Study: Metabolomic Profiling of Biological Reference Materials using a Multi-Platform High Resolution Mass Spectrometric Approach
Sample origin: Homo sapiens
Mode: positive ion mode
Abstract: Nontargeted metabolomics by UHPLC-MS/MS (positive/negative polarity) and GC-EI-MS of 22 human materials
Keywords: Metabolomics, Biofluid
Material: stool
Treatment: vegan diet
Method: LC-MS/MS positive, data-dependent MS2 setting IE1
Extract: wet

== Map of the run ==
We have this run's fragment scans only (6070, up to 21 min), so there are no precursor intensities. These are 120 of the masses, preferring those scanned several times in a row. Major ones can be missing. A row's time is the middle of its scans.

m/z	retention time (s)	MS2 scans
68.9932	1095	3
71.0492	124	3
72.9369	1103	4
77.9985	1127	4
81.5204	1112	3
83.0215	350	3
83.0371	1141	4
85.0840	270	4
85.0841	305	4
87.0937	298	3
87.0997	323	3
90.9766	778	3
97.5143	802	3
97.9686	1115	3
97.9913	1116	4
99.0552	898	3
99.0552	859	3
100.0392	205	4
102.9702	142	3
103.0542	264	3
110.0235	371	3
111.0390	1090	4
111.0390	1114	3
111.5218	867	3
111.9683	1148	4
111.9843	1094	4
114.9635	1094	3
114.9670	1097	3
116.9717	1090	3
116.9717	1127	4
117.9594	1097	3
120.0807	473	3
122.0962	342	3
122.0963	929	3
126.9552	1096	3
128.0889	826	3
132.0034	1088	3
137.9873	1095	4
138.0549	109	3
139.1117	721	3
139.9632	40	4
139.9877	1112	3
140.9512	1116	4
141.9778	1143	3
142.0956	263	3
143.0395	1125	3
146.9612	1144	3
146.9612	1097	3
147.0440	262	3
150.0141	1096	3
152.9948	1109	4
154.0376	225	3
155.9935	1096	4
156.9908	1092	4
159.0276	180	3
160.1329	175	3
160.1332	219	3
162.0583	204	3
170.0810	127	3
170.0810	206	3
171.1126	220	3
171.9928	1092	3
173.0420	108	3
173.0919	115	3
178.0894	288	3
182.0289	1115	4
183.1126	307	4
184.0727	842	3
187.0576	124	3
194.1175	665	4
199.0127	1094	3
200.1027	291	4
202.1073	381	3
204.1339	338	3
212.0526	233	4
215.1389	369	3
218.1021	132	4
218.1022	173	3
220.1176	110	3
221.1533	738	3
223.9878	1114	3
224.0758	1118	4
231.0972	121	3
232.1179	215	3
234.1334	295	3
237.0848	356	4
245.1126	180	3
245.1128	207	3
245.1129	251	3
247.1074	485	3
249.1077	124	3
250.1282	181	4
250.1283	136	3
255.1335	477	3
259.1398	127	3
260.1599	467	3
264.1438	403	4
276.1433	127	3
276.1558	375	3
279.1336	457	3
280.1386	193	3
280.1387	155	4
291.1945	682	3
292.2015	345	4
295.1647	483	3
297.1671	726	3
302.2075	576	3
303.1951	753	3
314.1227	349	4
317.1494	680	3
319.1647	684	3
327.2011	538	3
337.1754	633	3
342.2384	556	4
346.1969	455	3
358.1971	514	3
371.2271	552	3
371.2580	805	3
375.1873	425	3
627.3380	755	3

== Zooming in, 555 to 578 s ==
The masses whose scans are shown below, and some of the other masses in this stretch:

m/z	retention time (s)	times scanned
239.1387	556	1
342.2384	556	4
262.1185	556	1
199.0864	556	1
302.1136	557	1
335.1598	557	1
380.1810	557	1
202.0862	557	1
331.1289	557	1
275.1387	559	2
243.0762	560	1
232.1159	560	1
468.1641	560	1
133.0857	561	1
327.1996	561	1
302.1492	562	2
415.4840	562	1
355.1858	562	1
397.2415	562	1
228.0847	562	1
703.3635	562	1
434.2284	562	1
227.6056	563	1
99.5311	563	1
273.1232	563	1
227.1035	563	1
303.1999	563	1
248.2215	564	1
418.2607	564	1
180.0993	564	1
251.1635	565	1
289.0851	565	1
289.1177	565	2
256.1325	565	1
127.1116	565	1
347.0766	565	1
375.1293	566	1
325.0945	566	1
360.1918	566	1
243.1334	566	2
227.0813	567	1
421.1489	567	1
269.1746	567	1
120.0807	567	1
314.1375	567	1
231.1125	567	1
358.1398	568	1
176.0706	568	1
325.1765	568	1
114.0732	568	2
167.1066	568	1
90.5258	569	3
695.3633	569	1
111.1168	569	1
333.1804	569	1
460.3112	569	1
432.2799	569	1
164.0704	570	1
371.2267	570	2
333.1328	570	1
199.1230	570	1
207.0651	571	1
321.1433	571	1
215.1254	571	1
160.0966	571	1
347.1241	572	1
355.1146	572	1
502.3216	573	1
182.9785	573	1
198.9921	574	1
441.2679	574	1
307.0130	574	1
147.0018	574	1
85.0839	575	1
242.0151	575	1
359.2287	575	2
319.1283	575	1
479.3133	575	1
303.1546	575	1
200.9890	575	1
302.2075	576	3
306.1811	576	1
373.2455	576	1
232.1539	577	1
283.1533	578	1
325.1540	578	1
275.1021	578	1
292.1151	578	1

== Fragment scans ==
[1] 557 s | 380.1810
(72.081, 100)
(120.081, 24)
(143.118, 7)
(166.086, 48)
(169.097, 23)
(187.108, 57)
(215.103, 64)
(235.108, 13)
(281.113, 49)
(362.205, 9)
Tentatively Val-Asp-Phe, CC(C)C(N)C(=O)NC(CC(=O)O)C(=O)NC(Cc1ccccc1)C(=O)O or a related isomer (C18H25N3O6, [M+H]+).
Peak assignments:
- 72.081 = C4H10N+
- 120.081 = C8H10N+
- 143.118 = C7H15N2O+
- 166.086 = C9H12NO2+
- 169.097 = C8H13N2O2+
- 187.108 = C8H15N2O3+ (C10H11NO3 lost)
- 215.103 = C9H15N2O4+ (C9H11NO2 lost)
- 235.108 = C12H15N2O3+ (C6H11NO3 lost)
- 281.113 = C13H17N2O5+ (C5H9NO lost)

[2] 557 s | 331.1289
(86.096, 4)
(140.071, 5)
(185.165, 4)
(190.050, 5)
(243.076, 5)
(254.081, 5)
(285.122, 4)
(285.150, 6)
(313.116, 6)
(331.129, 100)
Composition C17H19N2O5+; not identified further. Another ion of the same compound would help confirm this.
Peak assignments:
- 86.096 = C5H12N+
- 140.071 = C7H10NO2+ (C10H9NO3 lost)
- 190.050 = C10H8NO3+ (C7H11NO2 lost)
- 243.076 = C13H11N2O3+ (C4H8O2 lost)
- 254.081 = C15H12NO3+ (C2H7NO2 lost)
- 331.129 = C17H19N2O5+ (precursor)

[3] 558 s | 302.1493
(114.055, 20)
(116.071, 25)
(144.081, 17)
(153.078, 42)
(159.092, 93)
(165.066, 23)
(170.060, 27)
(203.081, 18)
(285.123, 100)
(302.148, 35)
Likely trp-pro, NC(Cc1c[nH]c2ccccc12)C(=O)N1CCCC1C(=O)O or a close isomer (C16H19N3O3, [M+H]+).
Peak assignments:
- 114.055 = C5H8NO2+ (C11H12N2O lost)
- 116.071 = C5H10NO2+ (C11H10N2O lost)
- 144.081 = C10H10N+ (C6H10N2O3 lost)
- 153.078 = C8H11NO2+•
- 159.092 = C10H11N2+ (C6H9NO3 lost)
- 165.066 = C8H9N2O2+ (C8H11NO lost)
- 170.060 = C11H8NO+ (C5H12N2O2 lost)
- 203.081 = C11H11N2O2+ (C5H9NO lost)
- 285.123 = C16H17N2O3+ (NH3 lost)
- 302.148 = C16H20N3O3+ (precursor)

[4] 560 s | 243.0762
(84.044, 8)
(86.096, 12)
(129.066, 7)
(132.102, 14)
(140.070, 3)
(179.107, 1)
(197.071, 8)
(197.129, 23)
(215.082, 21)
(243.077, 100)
Neutral losses: CO to 215.082, CH2O2 to 197.071. Small ions: 132.102 C6H14NO2+, 84.044 C4H6NO+. Possible markers: 84.044 (glutamate or glutamine fragment).

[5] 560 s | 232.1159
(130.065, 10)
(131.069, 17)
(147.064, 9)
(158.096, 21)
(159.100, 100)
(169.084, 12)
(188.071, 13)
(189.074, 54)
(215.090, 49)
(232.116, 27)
Composition C13H15N2O2+; not identified further. What was isolated is the M+1 isotope of that ion.

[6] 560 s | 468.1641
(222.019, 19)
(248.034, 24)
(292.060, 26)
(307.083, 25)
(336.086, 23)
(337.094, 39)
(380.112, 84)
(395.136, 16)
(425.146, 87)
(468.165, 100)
Tentative formulas, best first: C25H26NO8+ 0.43; C17H30N3O10S+ 0.11.

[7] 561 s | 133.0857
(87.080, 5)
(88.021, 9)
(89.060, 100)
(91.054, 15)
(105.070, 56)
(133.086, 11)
Composition C6H13O3+; not identified further.
Peak assignments:
- 87.080 = C5H11O+ (CH2O2 lost)
- 89.060 = C4H9O2+ (C2H4O lost)
- 133.086 = C6H13O3+ (precursor)

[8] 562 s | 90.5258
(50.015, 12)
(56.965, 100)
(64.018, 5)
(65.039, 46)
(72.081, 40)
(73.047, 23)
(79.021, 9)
Unassigned.

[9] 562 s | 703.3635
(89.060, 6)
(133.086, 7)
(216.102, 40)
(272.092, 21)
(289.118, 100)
Small ions: 133.086 C6H13O3+, 89.060 C4H9O2+. Tentative formulas, best first: C33H55N2O14+ 0.20.

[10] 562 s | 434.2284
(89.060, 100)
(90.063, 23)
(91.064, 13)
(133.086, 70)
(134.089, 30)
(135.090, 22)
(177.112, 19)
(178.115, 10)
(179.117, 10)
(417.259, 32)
Small ions: 133.086 C6H13O3+, 89.060 C4H9O2+. Possible markers: 133.086 (polyethylene glycol unit), 89.060 (polyethylene glycol unit).

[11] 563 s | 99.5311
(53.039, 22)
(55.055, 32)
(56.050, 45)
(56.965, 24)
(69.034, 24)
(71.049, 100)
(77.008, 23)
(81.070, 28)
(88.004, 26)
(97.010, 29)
Not annotated.

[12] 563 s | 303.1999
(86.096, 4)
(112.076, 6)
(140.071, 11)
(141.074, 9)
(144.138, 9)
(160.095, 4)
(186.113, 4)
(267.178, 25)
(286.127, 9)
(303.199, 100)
Neutral losses: 2 H2O to 267.178. Small ions: 144.138 C8H18NO+, 86.096 C5H12N+. Possible markers: 86.096 (leucine or isoleucine immonium).

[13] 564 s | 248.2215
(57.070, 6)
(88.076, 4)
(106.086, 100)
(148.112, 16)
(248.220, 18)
C13H30NO3+; most likely C13H29NO3 as [M+H]+. No structure assigned.
Peak assignments:
- 57.070 = C4H9+ (C9H21NO3 lost)
- 88.076 = C4H10NO+ (C9H20O2 lost)
- 106.086 = C4H12NO2+ (C9H18O lost)
- 248.220 = C13H30NO3+ (precursor)

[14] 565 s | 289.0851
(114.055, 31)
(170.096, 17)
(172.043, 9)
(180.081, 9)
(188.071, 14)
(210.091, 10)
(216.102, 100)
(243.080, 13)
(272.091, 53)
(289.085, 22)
Likely calcium adduct ion: CaC13H17N2O3+.

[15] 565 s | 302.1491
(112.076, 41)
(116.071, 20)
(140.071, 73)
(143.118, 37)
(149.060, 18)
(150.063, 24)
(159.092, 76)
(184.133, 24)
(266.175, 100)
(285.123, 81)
Composition C16H20N3O3+; not identified further. Class: Carboxylic acids and derivatives.
Peak assignments:
- 112.076 = C6H10NO+ (C10H10N2O2 lost)
- 116.071 = C5H10NO2+ (C11H10N2O lost)
- 140.071 = C7H10NO2+ (C9H10N2O lost)
- 143.118 = C7H15N2O+ (C9H5NO2 lost)
- 149.060 = C9H9O2+ (C7H11N3O lost)
- 159.092 = C10H11N2+ (C6H9NO3 lost)
- 285.123 = C16H17N2O3+ (NH3 lost)

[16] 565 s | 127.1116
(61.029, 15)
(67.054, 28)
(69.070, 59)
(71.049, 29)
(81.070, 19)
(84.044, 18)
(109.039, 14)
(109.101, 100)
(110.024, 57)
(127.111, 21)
C8H15O+; most likely C8H14O as [M+H]+. No structure assigned.
Peak assignments:
- 67.054 = C5H7+ (C3H8O lost)
- 69.070 = C5H9+ (C3H6O lost)
- 71.049 = C4H7O+ (C4H8 lost)
- 81.070 = C6H9+ (C2H6O lost)
- 109.101 = C8H13+ (H2O lost)
- 127.111 = C8H15O+ (precursor)
Structure candidates for C8H14O [M+H]+, most likely first:
- Oct-1-en-3-one, C=CC(=O)CCCCC: 0.23
- 2-methylhept-4-enal, CCC=CCC(C)C=O: 0.14
- 5-Octenal, CCC=CCCCC=O: 0.11
- 6-methylhept-5-enal, CC(C)=CCCCC=O: 0.06
- 2,5-dimethylhex-4-enal, CC(C)=CCC(C)C=O: 0.05
- other: 0.41

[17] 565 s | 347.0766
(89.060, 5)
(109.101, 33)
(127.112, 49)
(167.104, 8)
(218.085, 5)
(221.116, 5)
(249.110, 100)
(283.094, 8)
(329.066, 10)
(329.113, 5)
C12H20NaO8S+; most likely C12H20O8S as [M+Na]+. No structure assigned.
Peak assignments:
- 89.060 = C4H9O2+
- 109.101 = C8H13+
- 127.112 = C8H15O+
- 167.104 = C8H16NaO2+ (C4H4O6S lost)
- 249.110 = C12H18NaO4+ (H2O4S lost)
- 329.066 = C12H18NaO7S+ (H2O lost)

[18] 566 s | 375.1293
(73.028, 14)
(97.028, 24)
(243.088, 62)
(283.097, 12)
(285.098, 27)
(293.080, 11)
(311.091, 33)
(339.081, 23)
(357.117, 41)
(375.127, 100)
Neutral losses: C5H8O4 to 243.088. Small ions: 97.028 C5H5O2+, 73.028 C3H5O2+.

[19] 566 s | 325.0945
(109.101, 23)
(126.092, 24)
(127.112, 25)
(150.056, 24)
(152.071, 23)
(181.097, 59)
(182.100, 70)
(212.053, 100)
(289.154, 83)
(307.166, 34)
Appears at about the same time as scan 17, and the two masses fit one molecule, C12H20O8S, as [M+Na]+ there and [M+H]+ here. Without that clue: Ion formula probably C16H18KN2O3+. Another ion of the same compound would help confirm this.

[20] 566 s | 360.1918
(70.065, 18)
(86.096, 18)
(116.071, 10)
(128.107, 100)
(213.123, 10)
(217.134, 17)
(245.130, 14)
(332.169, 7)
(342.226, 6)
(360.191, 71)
Ion formula probably C19H26N3O4+.
Peak assignments:
- 70.065 = C4H8N+
- 86.096 = C5H12N+
- 116.071 = C5H10NO2+
- 128.107 = C7H14NO+
- 213.123 = C10H17N2O3+ (C9H9NO lost)
- 217.134 = C13H17N2O+ (C6H9NO3 lost)
- 360.191 = C19H26N3O4+ (precursor)

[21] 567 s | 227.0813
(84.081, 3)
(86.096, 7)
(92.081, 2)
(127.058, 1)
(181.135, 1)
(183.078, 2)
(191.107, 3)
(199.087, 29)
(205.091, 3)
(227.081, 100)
Ion formula probably C13H11N2O2+.
Peak assignments:
- 199.087 = C12H11N2O+ (CO lost)
- 227.081 = C13H11N2O2+ (precursor)

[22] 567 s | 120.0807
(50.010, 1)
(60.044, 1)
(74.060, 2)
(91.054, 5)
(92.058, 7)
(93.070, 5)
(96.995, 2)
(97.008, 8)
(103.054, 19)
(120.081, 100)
Composition C8H10N+; not identified further. A better scan would help confirm this.
Peak assignments:
- 91.054 = C7H7+ (CH3N lost)
- 93.070 = C7H9+ (HCN lost)
- 103.054 = C8H7+ (NH3 lost)
- 120.081 = C8H10N+ (precursor)

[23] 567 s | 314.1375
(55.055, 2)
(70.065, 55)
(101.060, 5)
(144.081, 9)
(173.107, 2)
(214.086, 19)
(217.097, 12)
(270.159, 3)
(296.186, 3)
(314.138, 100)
Small ions: 144.081 C10H10N+, 101.060 C5H9O2+, 70.065 C4H8N+. Possible markers: 70.065 (proline immonium). Tentative formulas, best first: C18H20NO4+ 0.22.

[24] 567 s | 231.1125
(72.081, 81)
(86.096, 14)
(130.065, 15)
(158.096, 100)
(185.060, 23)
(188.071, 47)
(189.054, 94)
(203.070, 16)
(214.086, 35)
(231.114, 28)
Likely Tetrahydroharman-3-carboxylic acid, CC1NC(C(=O)O)Cc2c1[nH]c1ccccc21 (C13H14N2O2, [M+H]+).
Peak assignments:
- 72.081 = C4H10N+ (C9H5NO2 lost)
- 130.065 = C9H8N+ indolylmethyl (quinolinium)
- 158.096 = C11H12N+ (C2H3NO2 lost)
- 185.060 = C12H9O2+ (CH6N2 lost)
- 188.071 = C11H10NO2+ (C2H5N lost)
- 214.086 = C13H12NO2+ (NH3 lost)
- 231.114 = C13H15N2O2+ (precursor)
Structure candidates for C13H14N2O2 [M+H]+, most likely first:
- Tetrahydroharman-3-carboxylic acid, CC1NC(C(=O)O)Cc2c1[nH]c1ccccc21: 0.85
- other: 0.15

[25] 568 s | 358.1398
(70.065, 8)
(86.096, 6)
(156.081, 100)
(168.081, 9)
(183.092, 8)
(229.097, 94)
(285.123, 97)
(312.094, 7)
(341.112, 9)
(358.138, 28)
Ion formula probably C18H20N3O5+.
Peak assignments:
- 70.065 = C4H8N+
- 86.096 = C5H12N+
- 156.081 = C11H10N+
- 168.081 = C12H10N+ (C6H10N2O5 lost)
- 183.092 = C12H11N2+ (C6H9NO5 lost)
- 229.097 = C13H13N2O2+ (C5H7NO3 lost)
- 285.123 = C16H17N2O3+ (C2H3NO2 lost)
- 358.138 = C18H20N3O5+ (precursor)

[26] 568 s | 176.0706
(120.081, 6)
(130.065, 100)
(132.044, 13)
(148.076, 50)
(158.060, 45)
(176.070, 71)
C10H10NO2+; most likely C10H9NO2 as [M+H]+. No structure assigned.
Peak assignments:
- 120.081 = C8H10N+ (C2O2 lost)
- 130.065 = C9H8N+ (CH2O2 lost)
- 132.044 = C8H6NO+ (C2H4O lost)
- 148.076 = C9H10NO+ (CO lost)
- 158.060 = C10H8NO+ (H2O lost)
- 176.070 = C10H10NO2+ (precursor)

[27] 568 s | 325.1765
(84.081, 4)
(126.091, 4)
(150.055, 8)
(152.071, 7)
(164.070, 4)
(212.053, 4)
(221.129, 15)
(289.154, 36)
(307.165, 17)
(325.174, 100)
Neutral losses: 2 H2O to 289.154. Tentative formulas, best first: C16H25N2O5+ 0.67. If right, neutral C16H24N2O5, [M+H]+. Assuming C16H25N2O5+: assigned ions: 307.165 C16H23N2O4+, 289.154 C16H21N2O3+, 221.129 C12H17N2O2+, 164.070 C9H10NO2+, 152.071 C8H10NO2+, 150.055 C8H8NO2+, 126.091 C7H12NO+, 84.081 C5H10N+.

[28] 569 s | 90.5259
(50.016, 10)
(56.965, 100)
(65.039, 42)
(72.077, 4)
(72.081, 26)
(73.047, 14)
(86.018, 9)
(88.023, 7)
No confident match or formula.

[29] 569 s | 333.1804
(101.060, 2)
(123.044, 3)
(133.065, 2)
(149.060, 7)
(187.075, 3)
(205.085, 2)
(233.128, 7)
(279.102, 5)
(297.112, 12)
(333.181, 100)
Small ions: 123.044 C7H7O2+, 101.060 C5H9O2+.

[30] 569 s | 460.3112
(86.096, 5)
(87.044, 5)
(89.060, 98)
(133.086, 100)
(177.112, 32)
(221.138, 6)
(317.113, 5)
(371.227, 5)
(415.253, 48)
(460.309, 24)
Tentatively PEG-10EO, CCOCCOCCOCCOCCOCCOCCOCCOCCOCCO (C20H42O10, [M+NH4]+).
Peak assignments:
- 87.044 = C4H7O2+
- 89.060 = C4H9O2+
- 133.086 = C6H13O3+
- 177.112 = C8H17O4+
- 221.138 = C10H21O5+
- 371.227 = C16H35O9+ (C4H11NO lost)
- 415.253 = C18H39O10+ (C2H7N lost)
- 460.309 = C20H46NO10+ (precursor)
Structure candidates for C20H42O10 [M+NH4]+, most likely first:
- PEG-10EO, CCOCCOCCOCCOCCOCCOCCOCCOCCOCCO: 0.53
- other: 0.47

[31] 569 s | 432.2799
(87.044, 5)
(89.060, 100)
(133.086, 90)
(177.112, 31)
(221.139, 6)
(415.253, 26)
Likely Nonaethylene glycol, OCCOCCOCCOCCOCCOCCOCCOCCOCCO (C18H38O10, [M+NH4]+).
Peak assignments:
- 87.044 = C4H7O2+
- 89.060 = C4H9O2+
- 133.086 = C6H13O3+
- 177.112 = C8H17O4+
- 221.139 = C10H21O5+
- 415.253 = C18H39O10+ (NH3 lost)
Structure candidates for C18H38O10 [M+NH4]+, most likely first:
- Nonaethylene glycol, OCCOCCOCCOCCOCCOCCOCCOCCOCCO: 0.88
- other: 0.12

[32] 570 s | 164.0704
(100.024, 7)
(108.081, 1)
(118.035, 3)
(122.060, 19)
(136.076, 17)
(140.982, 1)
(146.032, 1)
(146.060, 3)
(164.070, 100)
C9H10NO2+; most likely C9H9NO2 as [M+H]+. No structure assigned. A better scan would help confirm this.
Peak assignments:
- 108.081 = C7H10N+ (C2O2 lost)
- 122.060 = C7H8NO+ (C2H2O lost)
- 136.076 = C8H10NO+ (CO lost)
- 146.060 = C9H8NO+ (H2O lost)
- 164.070 = C9H10NO2+ (precursor)
Structure candidates for C9H9NO2 [M+H]+, most likely first:
- 7-Hydroxy-3,4-dihydrocarbostyril, O=C1CCc2ccc(O)cc2N1: 0.10
- O=C1CCc2cc(O)ccc2N1: 0.03
- O=C1CCc2cccc(O)c2N1: 0.03
- other: 0.84

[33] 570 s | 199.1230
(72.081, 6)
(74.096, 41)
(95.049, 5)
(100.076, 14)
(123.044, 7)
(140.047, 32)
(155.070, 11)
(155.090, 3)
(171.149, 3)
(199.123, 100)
Small ions: 74.096 C4H12N+.

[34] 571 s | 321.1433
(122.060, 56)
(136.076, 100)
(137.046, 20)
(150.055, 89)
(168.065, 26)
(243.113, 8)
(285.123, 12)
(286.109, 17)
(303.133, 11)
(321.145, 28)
Ion formula probably C16H21N2O5+.
Peak assignments:
- 122.060 = C7H8NO+ (C9H13NO4 lost)
- 136.076 = C8H10NO+ (C8H11NO4 lost)
- 150.055 = C8H8NO2+ (C8H13NO3 lost)
- 168.065 = C8H10NO3+ (C8H11NO2 lost)
- 243.113 = C14H15N2O2+ (C2H6O3 lost)
- 285.123 = C16H17N2O3+ (2 H2O lost)
- 303.133 = C16H19N2O4+ (H2O lost)
- 321.145 = C16H21N2O5+ (precursor)
Structure candidates for C16H20N2O5 [M+H]+, most likely first:
- CC1=C(O)C(=CO)C(CO)=CN1Cc1cnc(C)c(O)c1CO: 0.07
- Cc1ncc(Cc2nc(C)c(O)c(CO)c2CO)c(CO)c1O: 0.04
- Cc1ncc(CO)c(Cc2nc(C)c(O)c(CO)c2CO)c1O: 0.04
- CC1=C(O)C(=CO)C(CO)=CN1Cc1c(CO)cnc(C)c1O: 0.03
- other: 0.82

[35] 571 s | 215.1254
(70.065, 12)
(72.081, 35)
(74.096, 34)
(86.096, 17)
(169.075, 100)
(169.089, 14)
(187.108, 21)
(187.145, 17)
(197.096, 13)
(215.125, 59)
Small ions: 86.096 C5H12N+, 74.096 C4H12N+, 72.081 C4H10N+, 70.065 C4H8N+. Possible markers: 86.096 (leucine or isoleucine immonium).

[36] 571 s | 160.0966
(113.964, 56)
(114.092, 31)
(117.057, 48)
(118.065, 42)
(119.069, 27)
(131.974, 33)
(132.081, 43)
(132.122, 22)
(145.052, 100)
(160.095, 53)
C7H14NO3+; most likely C7H13NO3 as [M+H]+. No structure assigned.

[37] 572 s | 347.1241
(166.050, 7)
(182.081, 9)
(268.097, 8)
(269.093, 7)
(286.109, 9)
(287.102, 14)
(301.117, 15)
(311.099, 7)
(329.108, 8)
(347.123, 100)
Ion formula probably C17H19N2O6+.
Peak assignments:
- 166.050 = C8H8NO3+ (C9H11NO3 lost)
- 182.081 = C9H12NO3+ (C8H7NO3 lost)
- 268.097 = C16H14NO3+ (CH5NO3 lost)
- 287.102 = C15H15N2O4+ (C2H4O2 lost)
- 347.123 = C17H19N2O6+ (precursor)

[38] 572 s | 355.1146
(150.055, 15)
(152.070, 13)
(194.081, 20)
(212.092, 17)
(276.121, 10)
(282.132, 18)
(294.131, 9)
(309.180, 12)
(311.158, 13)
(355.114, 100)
Small ions: 152.070 C8H10NO2+.

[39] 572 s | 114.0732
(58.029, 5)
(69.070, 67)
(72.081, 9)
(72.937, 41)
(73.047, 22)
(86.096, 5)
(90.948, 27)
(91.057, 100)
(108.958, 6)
Unknown.

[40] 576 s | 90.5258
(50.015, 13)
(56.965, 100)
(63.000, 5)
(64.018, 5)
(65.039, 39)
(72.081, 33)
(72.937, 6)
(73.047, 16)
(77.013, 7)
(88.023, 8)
No annotation.

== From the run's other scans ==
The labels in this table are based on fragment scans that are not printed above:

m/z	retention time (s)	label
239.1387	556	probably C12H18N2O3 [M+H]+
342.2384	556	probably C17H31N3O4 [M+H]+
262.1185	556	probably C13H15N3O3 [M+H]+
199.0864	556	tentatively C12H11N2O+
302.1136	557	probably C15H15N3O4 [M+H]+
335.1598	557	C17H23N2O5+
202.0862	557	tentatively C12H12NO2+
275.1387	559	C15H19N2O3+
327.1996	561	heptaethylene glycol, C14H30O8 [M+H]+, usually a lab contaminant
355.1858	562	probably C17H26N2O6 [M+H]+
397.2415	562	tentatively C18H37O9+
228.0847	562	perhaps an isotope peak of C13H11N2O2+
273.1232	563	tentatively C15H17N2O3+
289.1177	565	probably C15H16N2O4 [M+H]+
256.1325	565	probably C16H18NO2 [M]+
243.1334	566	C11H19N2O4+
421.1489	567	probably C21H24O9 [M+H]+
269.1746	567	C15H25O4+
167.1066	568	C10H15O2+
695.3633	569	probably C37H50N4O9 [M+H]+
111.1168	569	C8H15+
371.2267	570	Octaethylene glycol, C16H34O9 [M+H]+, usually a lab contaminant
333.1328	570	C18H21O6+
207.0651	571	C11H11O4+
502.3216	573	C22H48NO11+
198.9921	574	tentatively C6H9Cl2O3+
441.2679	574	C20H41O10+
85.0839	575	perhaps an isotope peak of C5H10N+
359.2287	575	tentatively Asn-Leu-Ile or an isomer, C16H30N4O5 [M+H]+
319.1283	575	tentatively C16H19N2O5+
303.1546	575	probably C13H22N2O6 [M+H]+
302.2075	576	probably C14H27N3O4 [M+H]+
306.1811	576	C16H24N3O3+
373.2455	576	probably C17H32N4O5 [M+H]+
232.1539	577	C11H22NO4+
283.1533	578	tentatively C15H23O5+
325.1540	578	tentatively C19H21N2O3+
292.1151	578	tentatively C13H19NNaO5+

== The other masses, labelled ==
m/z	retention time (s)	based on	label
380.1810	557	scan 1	tentatively Val-Asp-Phe or an isomer, C18H25N3O6 [M+H]+
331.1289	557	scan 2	probably C17H19N2O5+
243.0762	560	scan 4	unknown
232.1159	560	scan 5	perhaps an isotope peak of C13H15N2O2+
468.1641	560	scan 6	unknown
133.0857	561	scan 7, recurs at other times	C6H13O3+ (perhaps background, or a peak's tail)
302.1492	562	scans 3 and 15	likely trp-pro or an isomer, C16H19N3O3 [M+H]+
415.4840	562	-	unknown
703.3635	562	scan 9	unknown
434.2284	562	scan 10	unknown
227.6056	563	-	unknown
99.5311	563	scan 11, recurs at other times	unknown (perhaps background, or a peak's tail)
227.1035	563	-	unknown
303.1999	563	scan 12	unknown
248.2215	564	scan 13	probably C13H29NO3 [M+H]+
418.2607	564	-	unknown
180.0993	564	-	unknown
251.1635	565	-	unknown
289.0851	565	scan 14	probably a calcium adduct ion
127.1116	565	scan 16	probably C8H14O [M+H]+
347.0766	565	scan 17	probably C12H20O8S [M+Na]+
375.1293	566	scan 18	unknown
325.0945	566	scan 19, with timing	tentatively C16H18KN2O3+, though it may just be [M+H]+ of the molecule that gives 347.0766 (C12H20O8S)
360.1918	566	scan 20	tentatively C19H26N3O4+
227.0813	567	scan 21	tentatively C13H11N2O2+
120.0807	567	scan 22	probably C8H10N+
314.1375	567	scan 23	unknown
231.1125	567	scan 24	likely Tetrahydroharman-3-carboxylic acid, C13H14N2O2 [M+H]+
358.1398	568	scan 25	tentatively C18H20N3O5+
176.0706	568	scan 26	probably C10H9NO2 [M+H]+
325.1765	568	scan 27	unknown
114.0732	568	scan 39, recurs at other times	unknown (perhaps background, or a peak's tail)
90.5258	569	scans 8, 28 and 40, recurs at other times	unknown (perhaps background, or a peak's tail)
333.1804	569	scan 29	unknown
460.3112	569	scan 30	tentatively PEG-10EO, C20H42O10 [M+NH4]+, usually a lab contaminant
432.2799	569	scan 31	likely Nonaethylene glycol, C18H38O10 [M+NH4]+, usually a lab contaminant
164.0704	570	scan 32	probably C9H9NO2 [M+H]+
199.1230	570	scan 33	unknown
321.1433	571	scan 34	tentatively C16H21N2O5+
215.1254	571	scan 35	unknown
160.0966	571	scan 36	probably C7H13NO3 [M+H]+
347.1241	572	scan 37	tentatively C17H19N2O6+
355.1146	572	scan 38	unknown
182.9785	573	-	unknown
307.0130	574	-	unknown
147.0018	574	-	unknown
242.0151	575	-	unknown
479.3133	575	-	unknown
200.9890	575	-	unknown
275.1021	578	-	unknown